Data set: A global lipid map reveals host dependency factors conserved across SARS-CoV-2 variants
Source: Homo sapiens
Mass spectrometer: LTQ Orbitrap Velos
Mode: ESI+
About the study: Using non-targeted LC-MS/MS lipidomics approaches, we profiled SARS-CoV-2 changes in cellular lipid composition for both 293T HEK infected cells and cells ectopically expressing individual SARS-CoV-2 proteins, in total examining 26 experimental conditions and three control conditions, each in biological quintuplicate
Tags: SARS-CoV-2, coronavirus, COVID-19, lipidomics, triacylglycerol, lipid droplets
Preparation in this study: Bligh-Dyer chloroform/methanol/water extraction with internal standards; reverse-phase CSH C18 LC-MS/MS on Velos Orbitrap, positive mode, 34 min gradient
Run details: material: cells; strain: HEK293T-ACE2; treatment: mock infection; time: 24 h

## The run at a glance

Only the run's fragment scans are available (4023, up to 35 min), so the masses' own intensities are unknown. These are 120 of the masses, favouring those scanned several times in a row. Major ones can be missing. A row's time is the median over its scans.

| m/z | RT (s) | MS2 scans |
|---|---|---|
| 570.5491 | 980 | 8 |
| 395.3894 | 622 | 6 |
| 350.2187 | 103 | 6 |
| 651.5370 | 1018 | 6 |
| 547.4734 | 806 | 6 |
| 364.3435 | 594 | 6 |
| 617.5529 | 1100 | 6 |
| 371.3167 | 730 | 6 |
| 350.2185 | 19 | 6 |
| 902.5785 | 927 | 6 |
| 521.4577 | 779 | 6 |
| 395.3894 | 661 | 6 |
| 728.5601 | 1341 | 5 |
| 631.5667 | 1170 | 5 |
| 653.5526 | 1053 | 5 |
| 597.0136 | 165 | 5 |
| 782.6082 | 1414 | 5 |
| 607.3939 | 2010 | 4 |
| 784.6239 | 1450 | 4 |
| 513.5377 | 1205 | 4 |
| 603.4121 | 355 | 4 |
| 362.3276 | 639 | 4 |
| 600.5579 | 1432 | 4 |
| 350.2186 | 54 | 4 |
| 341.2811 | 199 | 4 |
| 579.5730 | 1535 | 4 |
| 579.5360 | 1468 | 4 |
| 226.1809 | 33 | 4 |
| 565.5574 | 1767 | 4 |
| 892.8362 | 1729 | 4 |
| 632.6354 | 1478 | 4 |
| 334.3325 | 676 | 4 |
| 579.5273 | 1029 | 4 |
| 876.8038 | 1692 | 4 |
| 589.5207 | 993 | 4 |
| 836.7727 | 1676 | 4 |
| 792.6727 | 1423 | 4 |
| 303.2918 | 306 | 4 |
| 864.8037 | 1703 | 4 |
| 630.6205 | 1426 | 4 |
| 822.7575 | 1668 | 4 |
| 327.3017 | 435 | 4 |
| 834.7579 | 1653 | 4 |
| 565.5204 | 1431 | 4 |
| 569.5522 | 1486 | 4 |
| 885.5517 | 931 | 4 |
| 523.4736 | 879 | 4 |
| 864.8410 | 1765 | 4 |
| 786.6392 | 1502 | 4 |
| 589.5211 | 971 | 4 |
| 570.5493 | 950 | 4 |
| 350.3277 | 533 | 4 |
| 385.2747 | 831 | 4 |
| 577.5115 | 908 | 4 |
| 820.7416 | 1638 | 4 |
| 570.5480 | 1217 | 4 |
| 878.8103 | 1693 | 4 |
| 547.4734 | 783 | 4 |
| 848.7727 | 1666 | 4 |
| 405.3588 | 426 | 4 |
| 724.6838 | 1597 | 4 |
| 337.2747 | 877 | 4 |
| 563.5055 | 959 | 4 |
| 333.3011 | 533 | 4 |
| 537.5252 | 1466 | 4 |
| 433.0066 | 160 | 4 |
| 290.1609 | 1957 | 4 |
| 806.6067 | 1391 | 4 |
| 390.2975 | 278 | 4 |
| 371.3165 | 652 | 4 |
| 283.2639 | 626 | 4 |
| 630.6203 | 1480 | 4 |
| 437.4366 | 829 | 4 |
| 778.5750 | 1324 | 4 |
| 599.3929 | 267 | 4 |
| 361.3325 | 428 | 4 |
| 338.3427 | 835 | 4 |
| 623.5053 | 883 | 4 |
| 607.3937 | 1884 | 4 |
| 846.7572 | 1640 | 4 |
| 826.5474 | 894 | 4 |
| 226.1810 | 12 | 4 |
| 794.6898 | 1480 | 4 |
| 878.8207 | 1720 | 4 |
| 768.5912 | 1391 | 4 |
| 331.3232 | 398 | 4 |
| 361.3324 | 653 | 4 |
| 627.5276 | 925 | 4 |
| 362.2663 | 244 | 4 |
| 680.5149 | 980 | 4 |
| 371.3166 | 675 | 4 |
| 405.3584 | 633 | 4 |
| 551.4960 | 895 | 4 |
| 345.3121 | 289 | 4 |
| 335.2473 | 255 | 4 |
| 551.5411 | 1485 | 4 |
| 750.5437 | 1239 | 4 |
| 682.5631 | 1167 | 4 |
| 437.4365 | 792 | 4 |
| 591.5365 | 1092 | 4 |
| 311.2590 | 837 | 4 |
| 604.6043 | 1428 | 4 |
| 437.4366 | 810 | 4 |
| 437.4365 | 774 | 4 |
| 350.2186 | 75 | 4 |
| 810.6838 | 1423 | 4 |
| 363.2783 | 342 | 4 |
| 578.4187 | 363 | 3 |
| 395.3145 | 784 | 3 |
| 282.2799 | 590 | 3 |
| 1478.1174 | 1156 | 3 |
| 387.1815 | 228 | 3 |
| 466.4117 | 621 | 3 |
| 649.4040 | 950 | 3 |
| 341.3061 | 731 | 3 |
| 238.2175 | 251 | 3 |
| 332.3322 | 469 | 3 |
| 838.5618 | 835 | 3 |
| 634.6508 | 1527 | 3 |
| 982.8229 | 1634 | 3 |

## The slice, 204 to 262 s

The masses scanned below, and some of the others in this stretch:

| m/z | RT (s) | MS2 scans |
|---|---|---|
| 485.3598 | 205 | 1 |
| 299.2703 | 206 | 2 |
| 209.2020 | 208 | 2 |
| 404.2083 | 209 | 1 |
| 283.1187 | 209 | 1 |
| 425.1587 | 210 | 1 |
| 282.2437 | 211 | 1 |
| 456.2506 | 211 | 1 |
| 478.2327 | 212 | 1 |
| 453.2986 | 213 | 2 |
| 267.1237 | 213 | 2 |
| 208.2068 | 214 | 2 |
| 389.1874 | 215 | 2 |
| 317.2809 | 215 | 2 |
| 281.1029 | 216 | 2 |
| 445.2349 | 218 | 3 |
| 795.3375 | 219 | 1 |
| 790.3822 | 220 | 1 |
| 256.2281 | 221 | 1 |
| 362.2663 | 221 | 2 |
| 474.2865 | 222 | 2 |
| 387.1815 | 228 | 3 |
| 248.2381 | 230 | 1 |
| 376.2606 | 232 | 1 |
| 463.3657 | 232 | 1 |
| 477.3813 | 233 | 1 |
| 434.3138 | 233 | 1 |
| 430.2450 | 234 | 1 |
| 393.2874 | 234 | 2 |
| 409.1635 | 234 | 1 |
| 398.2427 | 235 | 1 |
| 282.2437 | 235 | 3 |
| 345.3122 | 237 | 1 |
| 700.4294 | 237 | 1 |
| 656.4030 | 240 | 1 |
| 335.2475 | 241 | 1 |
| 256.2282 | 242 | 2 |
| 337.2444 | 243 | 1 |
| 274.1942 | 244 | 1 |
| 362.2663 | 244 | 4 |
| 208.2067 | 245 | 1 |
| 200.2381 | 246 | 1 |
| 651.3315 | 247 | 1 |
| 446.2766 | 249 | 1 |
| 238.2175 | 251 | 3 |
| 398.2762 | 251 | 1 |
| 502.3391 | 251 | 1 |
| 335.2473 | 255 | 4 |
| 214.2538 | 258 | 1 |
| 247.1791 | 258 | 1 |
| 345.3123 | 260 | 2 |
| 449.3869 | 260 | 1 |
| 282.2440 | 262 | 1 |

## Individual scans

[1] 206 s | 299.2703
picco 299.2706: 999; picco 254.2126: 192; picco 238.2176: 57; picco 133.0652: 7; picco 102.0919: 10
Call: Likely formula C17H34N2O2 ([M+H]+, ion C17H35N2O2+). Estimated probability 0.83.
Peaks:
m/z 299.2706 precursor
m/z 254.2126 C15H28NO2+ (loss of C2H7N)
m/z 238.2176 C15H28NO+ (loss of C2H7NO)
m/z 102.0919 C5H12NO+
Structure candidates for C17H34N2O2 [M+H]+, most likely first:
CCCC1(CC(=O)NCCCN(C)C)CCOC(C)(C)C1 25%
OCCN1CCC(CCCC2CCN(CCO)CC2)CC1 4%
none of these 71%

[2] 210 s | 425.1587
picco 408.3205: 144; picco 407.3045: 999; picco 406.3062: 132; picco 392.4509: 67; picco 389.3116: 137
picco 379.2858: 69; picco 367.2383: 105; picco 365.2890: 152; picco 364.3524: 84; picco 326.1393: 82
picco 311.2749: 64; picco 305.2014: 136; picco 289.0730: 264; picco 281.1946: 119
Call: Best ion formula, uncertain: C22H26NaO7+. Some main peaks are unassigned, so the spectrum may be mixed.

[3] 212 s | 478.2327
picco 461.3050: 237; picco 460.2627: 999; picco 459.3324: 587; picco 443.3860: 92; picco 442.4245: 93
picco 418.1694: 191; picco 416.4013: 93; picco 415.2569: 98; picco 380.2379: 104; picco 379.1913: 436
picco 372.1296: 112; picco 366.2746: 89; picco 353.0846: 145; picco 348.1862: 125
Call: The ion is C25H33N3NaO5+. This ion alone may not settle the call.

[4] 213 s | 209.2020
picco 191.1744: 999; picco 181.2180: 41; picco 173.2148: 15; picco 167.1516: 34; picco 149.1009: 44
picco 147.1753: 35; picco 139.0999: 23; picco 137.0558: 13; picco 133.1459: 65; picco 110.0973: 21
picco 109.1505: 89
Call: Best ion formula, uncertain: C13H25N2+. This scan alone may not settle the call. Some main peaks are unassigned, so the spectrum may be mixed.

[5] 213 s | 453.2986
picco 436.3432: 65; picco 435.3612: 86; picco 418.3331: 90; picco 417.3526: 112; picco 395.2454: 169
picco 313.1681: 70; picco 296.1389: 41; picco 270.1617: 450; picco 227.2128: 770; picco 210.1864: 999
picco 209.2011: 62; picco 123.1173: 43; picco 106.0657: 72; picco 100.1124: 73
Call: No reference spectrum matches. No formula scored well. Low-mass fragments fit 106.0657 C7H8N+, 100.1124 C6H14N+.

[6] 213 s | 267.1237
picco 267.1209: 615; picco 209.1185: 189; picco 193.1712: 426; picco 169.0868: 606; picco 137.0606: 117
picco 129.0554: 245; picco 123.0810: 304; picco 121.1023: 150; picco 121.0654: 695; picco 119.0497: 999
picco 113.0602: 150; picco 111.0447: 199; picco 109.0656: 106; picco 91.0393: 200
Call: Likely formula C14H18O5 ([M+H]+, ion C14H19O5+). Estimated probability 0.77.
Peaks:
m/z 267.1209 precursor
m/z 209.1185 C12H17O3+ (loss of C2H2O2)
m/z 169.0868 C9H13O3+ (loss of C5H6O2)
m/z 137.0606 C8H9O2+
m/z 129.0554 C6H9O3+
m/z 123.0810 C8H11O+
m/z 121.1023 C9H13+
m/z 121.0654 C8H9O+
m/z 119.0497 C8H7O+
m/z 113.0602 C6H9O2+
m/z 111.0447 C6H7O2+
m/z 109.0656 C7H9O+
m/z 91.0393 C3H7O3+

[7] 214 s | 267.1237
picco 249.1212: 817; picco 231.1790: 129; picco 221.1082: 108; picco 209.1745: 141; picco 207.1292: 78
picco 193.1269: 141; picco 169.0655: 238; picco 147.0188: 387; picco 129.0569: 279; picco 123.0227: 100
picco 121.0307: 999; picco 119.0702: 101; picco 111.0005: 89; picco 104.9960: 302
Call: Best ion formula, uncertain: C14H19O5+. This scan alone may not settle the call. Some main peaks are unassigned, so the spectrum may be mixed.

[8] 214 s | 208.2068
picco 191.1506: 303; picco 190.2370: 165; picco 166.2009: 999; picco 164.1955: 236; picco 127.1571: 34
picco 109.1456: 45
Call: Best ion formula, uncertain: C14H26N+. This scan alone may not settle the call. Some main peaks are unassigned, so the spectrum may be mixed.

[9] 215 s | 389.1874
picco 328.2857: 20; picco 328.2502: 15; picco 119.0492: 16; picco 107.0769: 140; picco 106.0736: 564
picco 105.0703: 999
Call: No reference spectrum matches. Formula candidates: C24H25N2O3+, score 0.40. Low-mass fragments fit 105.0703 C8H9+.

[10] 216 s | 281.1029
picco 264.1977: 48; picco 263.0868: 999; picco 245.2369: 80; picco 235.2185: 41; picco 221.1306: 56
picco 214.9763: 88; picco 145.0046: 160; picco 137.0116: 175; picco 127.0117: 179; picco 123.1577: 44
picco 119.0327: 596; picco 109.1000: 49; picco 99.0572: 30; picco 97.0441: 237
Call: The ion is C14H17O6+. This scan alone may not settle the call. Some main peaks are unassigned, so the spectrum may be mixed.

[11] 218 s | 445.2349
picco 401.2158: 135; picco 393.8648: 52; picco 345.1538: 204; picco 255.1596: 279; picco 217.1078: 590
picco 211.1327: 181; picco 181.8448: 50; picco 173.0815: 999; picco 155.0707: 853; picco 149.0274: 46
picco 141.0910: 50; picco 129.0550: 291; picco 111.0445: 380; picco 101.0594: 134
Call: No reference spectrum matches. Formula candidates: C24H33N2O6+, score 0.41.

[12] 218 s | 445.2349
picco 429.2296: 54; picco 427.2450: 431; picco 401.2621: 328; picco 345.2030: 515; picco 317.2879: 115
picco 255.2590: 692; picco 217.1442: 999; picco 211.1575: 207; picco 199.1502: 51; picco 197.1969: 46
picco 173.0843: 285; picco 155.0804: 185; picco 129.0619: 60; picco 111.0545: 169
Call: Best ion formula, uncertain: C25H29N6O2+. Estimated probability 0.59.
Peaks:
m/z 345.2030 C17H25N6O2+
m/z 217.1442 C12H17N4+
m/z 173.0843 C11H11NO+•
m/z 155.0804 C5H9N5O+•

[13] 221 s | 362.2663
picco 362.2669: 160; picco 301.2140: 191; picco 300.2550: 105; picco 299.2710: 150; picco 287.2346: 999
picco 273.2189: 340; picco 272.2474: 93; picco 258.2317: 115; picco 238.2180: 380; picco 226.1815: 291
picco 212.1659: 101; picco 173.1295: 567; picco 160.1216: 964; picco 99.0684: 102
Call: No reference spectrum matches. Formula candidates: C17H36N3O5+, score 0.20. Precursor loses C2H5NO2 to 287.2346.

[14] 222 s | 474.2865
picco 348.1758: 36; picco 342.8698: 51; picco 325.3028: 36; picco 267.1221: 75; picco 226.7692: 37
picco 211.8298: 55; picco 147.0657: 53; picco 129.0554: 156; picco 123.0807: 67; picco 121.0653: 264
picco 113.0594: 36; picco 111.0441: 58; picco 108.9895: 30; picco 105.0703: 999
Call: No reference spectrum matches. Formula candidates: C27H40NO6+, score 0.57. Assuming C27H40NO6+: peaks explained: 267.1221 C14H19O5+, 147.0657 C6H11O4+, 129.0554 C6H9O3+, 123.0807 C8H11O+, 121.0653 C8H9O+, 111.0441 C6H7O2+, 105.0703 C8H9+.

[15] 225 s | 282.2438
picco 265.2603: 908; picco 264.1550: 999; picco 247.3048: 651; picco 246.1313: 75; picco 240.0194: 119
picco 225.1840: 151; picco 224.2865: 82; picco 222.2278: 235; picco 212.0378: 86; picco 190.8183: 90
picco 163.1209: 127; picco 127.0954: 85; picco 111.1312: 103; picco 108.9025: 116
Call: Best ion formula, uncertain: C17H32NO2+. Some main peaks are unassigned, so the spectrum may be mixed.

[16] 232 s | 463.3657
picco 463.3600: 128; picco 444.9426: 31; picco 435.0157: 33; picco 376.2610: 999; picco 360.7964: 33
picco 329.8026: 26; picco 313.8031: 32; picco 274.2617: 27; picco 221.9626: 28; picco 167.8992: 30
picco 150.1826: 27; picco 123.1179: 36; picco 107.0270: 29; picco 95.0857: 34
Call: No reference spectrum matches. Formula candidates: C26H47N4O3+, score 0.08.

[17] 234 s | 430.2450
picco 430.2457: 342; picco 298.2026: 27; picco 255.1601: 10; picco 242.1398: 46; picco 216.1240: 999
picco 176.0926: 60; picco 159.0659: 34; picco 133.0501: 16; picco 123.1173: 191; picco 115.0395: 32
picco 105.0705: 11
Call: Tentatively COC(=O)CCC(=O)OCCN1C(C)(C)CC(OC(=O)CCC(=O)OC)CC1(C)C (C21H35NO8, [M+H]+). Estimated probability 0.69. Likely class: Carboxylic acids and derivatives.
Peaks:
m/z 430.2457 precursor
m/z 242.1398 C12H20NO4+
m/z 216.1240 C10H18NO4+
m/z 176.0926 C7H14NO4+
m/z 123.1173 C9H15+
Structure candidates for C21H35NO8 [M+H]+, most likely first:
COC(=O)CCC(=O)OCCN1C(C)(C)CC(OC(=O)CCC(=O)OC)CC1(C)C 69%
CC1(C)CC(OC(=O)CCCC(=O)O)CC(C)(C)N1CCOC(=O)CCCC(=O)O (in silico) 3%
none of these 28%

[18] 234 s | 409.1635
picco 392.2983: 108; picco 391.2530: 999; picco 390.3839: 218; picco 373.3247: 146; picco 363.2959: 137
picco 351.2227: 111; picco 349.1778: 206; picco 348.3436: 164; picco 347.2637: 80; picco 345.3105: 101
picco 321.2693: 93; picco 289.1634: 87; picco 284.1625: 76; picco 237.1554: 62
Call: Best ion formula, uncertain: C22H26NaO6+. Some main peaks are unassigned, so the spectrum may be mixed.

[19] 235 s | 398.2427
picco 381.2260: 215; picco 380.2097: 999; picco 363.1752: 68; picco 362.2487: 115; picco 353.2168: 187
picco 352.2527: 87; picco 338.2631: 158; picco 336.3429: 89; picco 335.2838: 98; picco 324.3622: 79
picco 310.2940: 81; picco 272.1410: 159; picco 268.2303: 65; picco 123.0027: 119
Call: Best ion formula, uncertain: C21H33N3NaO3+. This ion alone may not settle the call. Estimated probability 0.61.

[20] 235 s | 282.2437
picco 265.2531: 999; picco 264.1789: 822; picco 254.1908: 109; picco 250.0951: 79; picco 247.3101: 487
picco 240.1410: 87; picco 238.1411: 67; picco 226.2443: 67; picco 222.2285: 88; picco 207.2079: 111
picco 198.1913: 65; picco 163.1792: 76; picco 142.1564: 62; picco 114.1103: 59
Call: Best ion formula, uncertain: C17H32NO2+. Some main peaks are unassigned, so the spectrum may be mixed.

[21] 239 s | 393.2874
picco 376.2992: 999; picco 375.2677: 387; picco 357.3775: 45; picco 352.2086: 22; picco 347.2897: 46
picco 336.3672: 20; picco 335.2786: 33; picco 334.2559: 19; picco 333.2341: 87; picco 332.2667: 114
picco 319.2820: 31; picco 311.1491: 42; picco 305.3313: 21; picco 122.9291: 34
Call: Best ion formula, uncertain: C21H37N4O3+. This scan alone may not settle the call. Some main peaks are unassigned, so the spectrum may be mixed.

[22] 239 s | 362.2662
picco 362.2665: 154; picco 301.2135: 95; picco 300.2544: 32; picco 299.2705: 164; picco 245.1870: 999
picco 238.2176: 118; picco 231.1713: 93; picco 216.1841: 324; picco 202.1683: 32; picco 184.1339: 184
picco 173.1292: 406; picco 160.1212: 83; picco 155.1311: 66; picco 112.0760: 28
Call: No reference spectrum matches. Formula candidates: C17H36N3O5+, score 0.40.

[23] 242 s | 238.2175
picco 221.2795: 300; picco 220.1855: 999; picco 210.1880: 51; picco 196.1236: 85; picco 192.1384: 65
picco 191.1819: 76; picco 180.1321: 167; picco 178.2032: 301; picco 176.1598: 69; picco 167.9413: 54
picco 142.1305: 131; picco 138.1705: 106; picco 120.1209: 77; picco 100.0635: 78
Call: The ion is C15H28NO+. This ion alone may not settle the call. Some main peaks are unassigned, so the spectrum may be mixed.

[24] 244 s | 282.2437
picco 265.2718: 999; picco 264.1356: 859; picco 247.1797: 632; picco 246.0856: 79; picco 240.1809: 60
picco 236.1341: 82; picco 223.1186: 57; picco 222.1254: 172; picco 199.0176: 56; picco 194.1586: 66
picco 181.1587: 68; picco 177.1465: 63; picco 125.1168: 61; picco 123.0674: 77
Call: Best ion formula, uncertain: C17H32NO2+. Some main peaks are unassigned, so the spectrum may be mixed.

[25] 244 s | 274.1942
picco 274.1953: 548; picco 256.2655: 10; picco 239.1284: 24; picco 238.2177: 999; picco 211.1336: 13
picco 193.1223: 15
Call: Best ion formula, uncertain: C15H29ClNO+. This scan alone may not settle the call. Estimated probability 0.77.
Peaks:
m/z 274.1953 precursor
m/z 238.2177 C15H28NO+ (loss of HCl)

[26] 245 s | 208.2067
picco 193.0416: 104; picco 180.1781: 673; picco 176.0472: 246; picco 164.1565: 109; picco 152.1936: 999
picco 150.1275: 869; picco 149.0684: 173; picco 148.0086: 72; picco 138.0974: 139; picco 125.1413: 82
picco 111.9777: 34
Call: Best ion formula, uncertain: C14H26N+. Some main peaks are unassigned, so the spectrum may be mixed.

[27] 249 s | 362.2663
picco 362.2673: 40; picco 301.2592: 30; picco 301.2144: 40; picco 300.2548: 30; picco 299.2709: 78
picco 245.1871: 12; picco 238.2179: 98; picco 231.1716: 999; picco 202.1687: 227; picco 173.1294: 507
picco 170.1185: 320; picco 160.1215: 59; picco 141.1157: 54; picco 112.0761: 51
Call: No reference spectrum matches. Formula candidates: C17H36N3O5+, score 0.44.

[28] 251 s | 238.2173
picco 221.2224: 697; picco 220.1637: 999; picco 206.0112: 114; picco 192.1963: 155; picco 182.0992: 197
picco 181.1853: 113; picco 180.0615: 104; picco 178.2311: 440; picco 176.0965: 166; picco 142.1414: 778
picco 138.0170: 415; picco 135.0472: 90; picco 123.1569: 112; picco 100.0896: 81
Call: Best ion formula, uncertain: C15H28NO+. This scan alone may not settle the call. Some main peaks are unassigned, so the spectrum may be mixed.

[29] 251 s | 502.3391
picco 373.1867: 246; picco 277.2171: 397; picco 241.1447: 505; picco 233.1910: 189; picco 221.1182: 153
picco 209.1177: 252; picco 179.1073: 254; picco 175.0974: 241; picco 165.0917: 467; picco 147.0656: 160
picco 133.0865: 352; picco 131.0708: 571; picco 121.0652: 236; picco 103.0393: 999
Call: Tentatively CC(C)(C)CC(C)(C)c1ccc(OCCOCCOCCOCCOCCOCC(=O)O)cc1 (C26H44O8, [M+NH4]+). Estimated probability 0.57.
Peaks:
m/z 373.1867 C18H29O8+
m/z 277.2171 C18H29O2+
m/z 241.1447 C13H21O4+
m/z 233.1910 C16H25O+
m/z 221.1182 C13H17O3+
m/z 209.1177 C12H17O3+
m/z 179.1073 C11H15O2+
m/z 175.0974 C8H15O4+
m/z 165.0917 C10H13O2+
m/z 147.0656 C6H11O4+
m/z 133.0865 C6H13O3+
m/z 131.0708 C6H11O3+
m/z 121.0652 C8H9O+
m/z 103.0393 C4H7O3+
Structure candidates for C26H44O8 [M+NH4]+, most likely first:
CC(C)(C)CC(C)(C)c1ccc(OCCOCCOCCOCCOCCOCC(=O)O)cc1 57%
CCCCCCCCc1ccc(OCCOCCOCCOCCOCCOCC(=O)O)cc1 12%
CCCCCC(C)(C)c1ccc(OCCOCCOCCOCCOCCOCC(=O)O)cc1 3%
none of these 28%

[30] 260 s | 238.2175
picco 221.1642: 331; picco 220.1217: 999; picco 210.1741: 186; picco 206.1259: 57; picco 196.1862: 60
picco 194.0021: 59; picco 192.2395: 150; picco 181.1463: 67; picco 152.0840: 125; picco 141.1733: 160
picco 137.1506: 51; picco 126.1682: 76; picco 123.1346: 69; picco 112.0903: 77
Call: Best ion formula, uncertain: C15H28NO+. This scan alone may not settle the call. Some main peaks are unassigned, so the spectrum may be mixed.

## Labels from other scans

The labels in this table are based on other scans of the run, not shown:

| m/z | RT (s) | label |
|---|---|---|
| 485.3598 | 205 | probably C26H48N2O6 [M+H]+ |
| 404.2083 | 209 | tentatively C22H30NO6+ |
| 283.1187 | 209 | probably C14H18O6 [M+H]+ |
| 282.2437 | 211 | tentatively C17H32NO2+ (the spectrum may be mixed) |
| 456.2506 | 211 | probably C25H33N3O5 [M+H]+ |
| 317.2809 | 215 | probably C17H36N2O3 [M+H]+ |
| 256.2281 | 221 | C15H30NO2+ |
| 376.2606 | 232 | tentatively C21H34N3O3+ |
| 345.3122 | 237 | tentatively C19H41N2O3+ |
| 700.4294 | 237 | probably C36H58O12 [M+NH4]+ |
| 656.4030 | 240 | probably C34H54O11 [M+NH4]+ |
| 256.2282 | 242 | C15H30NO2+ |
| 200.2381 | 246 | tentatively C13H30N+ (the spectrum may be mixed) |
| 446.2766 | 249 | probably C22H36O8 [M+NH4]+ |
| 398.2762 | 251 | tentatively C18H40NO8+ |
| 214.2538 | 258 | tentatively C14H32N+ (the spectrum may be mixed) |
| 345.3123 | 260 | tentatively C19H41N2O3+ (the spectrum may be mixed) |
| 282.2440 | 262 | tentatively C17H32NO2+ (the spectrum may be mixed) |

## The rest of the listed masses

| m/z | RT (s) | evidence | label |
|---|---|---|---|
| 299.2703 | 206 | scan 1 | probably C17H34N2O2 [M+H]+ |
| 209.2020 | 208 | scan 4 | tentatively C13H25N2+ (the spectrum may be mixed) |
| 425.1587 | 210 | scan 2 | tentatively C22H26NaO7+ (the spectrum may be mixed) |
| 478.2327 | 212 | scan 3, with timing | probably [M+Na]+ of the molecule that gives 456.2506 (C25H33N3O5) |
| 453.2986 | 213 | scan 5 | unknown |
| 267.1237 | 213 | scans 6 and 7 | probably C14H18O5 [M+H]+ |
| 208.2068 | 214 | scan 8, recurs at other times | tentatively C14H26N+ (the spectrum may be mixed) (perhaps background, or a peak's tail) |
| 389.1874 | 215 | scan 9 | unknown |
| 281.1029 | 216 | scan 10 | probably C14H17O6+ (the spectrum may be mixed) |
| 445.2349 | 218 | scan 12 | tentatively C25H29N6O2+ |
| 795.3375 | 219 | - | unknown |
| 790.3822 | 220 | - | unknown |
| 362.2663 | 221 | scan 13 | unknown |
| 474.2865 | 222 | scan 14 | unknown |
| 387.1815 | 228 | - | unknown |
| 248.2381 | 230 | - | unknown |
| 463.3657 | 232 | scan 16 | unknown |
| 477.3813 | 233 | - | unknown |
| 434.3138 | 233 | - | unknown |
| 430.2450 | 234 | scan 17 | tentatively COC(=O)CCC(=O)OCCN1C(C)(C)CC(OC(=O)CCC(=O)OC)CC1(C)C, C21H35NO8 [M+H]+, usually a lab contaminant |
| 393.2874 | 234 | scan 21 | tentatively C21H37N4O3+ (the spectrum may be mixed) |
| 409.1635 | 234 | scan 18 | tentatively C22H26NaO6+ (the spectrum may be mixed) |
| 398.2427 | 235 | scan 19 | tentatively C21H33N3NaO3+ |
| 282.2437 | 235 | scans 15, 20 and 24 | tentatively C17H32NO2+ (the spectrum may be mixed) |
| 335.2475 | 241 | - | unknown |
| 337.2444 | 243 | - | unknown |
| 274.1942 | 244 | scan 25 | tentatively C15H29ClNO+ |
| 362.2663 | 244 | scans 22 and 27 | unknown |
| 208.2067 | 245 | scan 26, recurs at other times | tentatively C14H26N+ (the spectrum may be mixed) (perhaps background, or a peak's tail) |
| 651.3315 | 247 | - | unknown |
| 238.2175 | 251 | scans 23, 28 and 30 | probably C15H28NO+ (the spectrum may be mixed) |
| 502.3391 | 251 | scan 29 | tentatively CC(C)(C)CC(C)(C)c1ccc(OCCOCCOCCOCCOCCOCC(=O)O)cc1, C26H44O8 [M+NH4]+, usually a lab contaminant |
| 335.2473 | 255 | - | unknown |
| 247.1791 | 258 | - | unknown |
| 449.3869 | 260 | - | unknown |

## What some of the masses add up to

- At 211 s, 2 masses probably come from one molecule, C25H33N3O5: 456.2506 [M+H]+ and 478.2327 [M+Na]+.